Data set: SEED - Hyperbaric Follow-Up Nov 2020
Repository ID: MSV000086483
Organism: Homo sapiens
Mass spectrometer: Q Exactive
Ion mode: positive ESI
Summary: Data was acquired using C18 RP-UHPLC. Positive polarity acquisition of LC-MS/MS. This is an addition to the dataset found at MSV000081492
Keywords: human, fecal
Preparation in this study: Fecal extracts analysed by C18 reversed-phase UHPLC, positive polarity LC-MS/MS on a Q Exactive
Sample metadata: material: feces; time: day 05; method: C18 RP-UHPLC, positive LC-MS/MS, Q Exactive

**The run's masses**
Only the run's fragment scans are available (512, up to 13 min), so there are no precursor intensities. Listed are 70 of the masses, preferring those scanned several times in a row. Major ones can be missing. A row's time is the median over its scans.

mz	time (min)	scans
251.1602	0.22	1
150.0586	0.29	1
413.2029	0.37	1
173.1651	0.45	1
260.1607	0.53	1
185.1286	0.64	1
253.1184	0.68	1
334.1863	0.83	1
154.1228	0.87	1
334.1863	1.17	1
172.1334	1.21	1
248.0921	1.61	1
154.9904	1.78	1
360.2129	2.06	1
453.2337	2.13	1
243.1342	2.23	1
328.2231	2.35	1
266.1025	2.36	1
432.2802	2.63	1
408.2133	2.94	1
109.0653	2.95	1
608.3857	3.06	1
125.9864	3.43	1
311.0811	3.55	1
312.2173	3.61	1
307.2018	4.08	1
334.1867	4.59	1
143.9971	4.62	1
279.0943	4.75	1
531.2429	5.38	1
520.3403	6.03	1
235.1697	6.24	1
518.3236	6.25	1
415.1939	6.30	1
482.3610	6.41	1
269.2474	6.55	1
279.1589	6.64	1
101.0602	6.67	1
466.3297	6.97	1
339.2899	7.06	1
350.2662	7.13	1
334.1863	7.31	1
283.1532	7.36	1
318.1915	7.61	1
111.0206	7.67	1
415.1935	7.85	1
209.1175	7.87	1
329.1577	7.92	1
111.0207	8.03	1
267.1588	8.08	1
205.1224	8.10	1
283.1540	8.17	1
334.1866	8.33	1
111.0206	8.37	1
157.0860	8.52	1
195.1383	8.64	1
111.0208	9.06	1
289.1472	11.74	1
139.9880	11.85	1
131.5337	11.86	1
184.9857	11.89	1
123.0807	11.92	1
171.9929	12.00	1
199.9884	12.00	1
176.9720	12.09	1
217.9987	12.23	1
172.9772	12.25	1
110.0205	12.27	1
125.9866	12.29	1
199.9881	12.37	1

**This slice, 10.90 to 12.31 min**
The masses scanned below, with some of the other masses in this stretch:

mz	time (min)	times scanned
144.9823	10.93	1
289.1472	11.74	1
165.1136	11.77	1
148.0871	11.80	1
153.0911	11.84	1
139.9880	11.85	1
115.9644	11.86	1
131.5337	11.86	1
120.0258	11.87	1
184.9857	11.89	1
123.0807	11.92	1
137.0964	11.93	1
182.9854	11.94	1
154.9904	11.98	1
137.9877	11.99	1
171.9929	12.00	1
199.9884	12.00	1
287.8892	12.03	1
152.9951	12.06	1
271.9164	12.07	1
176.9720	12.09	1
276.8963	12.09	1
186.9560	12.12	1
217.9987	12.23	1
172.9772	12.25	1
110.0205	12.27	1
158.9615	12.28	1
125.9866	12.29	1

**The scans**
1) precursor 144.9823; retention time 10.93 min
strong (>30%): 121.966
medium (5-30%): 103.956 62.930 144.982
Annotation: Reads as inorganic or metal-containing ion. Confidence 0.80.

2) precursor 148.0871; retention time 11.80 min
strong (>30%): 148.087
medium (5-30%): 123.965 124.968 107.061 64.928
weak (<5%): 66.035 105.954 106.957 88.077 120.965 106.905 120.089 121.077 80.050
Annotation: Ion formula probably C8H10N3+.

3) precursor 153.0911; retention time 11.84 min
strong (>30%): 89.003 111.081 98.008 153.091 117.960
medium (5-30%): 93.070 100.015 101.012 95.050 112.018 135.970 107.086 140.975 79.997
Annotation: Composition C9H13O2+; not identified further. Some main peaks are unassigned, so the spectrum may be mixed.

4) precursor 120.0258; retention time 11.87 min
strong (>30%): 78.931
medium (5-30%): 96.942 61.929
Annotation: Reads as inorganic or metal-containing ion. This scan alone may not settle the call. Confidence 0.78.

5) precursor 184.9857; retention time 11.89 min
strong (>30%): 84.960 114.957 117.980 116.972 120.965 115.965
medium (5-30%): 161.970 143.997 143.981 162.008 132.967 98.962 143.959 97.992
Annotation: Reads as inorganic or metal-containing ion. Confidence 0.80.

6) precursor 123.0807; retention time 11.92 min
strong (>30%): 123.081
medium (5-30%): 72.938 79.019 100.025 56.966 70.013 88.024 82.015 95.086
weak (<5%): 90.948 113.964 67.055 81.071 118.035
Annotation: Ion C8H11O+, likely [M+H]+ of C8H10O; structure open.

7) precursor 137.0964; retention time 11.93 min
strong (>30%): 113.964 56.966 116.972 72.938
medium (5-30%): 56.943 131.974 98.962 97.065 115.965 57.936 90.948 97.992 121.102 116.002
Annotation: Composition C9H13O+; not identified further. This scan alone may not settle the call. Some main peaks are unassigned, so the spectrum may be mixed.

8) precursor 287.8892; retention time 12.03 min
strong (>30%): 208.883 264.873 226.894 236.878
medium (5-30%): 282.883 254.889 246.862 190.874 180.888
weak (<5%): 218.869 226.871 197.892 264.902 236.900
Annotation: Reads as inorganic or metal-containing ion. Confidence 0.80.

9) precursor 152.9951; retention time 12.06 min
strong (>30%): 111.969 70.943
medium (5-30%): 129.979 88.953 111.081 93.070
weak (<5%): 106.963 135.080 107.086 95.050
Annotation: Reads as inorganic or metal-containing ion. This scan alone may not settle the call. Confidence 0.78.

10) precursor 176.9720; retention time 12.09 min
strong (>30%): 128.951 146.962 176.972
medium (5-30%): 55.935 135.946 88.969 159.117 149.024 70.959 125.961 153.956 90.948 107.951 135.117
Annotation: Reads as inorganic or metal-containing ion. Confidence 0.80.

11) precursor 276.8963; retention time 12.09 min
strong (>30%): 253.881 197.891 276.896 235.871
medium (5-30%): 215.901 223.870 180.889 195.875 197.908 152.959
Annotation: Reads as inorganic or metal-containing ion. This scan alone may not settle the call. Confidence 0.77.

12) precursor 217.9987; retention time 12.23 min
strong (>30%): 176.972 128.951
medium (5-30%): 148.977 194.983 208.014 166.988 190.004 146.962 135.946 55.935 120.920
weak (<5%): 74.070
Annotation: Reads as inorganic or metal-containing ion. Confidence 0.80.

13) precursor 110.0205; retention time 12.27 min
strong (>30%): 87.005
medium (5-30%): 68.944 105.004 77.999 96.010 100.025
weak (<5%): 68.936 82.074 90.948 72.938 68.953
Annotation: Reads as inorganic or metal-containing ion. This scan alone may not settle the call. Confidence 0.90.

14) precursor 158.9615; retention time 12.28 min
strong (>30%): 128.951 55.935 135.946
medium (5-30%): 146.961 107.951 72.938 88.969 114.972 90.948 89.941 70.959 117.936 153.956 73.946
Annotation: Reads as salt cluster ion. Confidence 0.80.

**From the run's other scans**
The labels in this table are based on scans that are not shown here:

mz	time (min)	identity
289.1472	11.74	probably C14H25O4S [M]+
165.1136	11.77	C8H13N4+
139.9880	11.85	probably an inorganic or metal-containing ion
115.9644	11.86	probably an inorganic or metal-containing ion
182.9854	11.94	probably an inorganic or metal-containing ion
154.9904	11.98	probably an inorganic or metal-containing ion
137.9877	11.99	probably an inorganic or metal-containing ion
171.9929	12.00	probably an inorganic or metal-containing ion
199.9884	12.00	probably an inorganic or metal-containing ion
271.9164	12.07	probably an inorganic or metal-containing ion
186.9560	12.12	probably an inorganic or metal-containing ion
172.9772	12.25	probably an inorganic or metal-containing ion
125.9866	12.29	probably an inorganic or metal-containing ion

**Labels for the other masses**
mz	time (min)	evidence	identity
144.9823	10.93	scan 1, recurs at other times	probably an inorganic or metal-containing ion (perhaps background, or a peak's tail)
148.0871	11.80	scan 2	tentatively C8H10N3+
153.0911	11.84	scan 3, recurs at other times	probably C9H13O2+ (the spectrum may be mixed) (perhaps background, or a peak's tail)
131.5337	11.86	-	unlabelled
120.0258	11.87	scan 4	probably an inorganic or metal-containing ion
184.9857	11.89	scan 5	probably an inorganic or metal-containing ion
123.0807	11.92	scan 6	probably C8H10O [M+H]+
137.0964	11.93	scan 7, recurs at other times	probably C9H13O+ (the spectrum may be mixed) (perhaps background, or a peak's tail)
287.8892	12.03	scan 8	probably an inorganic or metal-containing ion
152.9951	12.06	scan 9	probably an inorganic or metal-containing ion
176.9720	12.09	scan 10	probably an inorganic or metal-containing ion
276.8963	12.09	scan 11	probably an inorganic or metal-containing ion
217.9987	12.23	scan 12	probably an inorganic or metal-containing ion
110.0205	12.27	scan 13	probably an inorganic or metal-containing ion
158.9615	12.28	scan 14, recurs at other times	probably a salt cluster ion (perhaps background, or a peak's tail)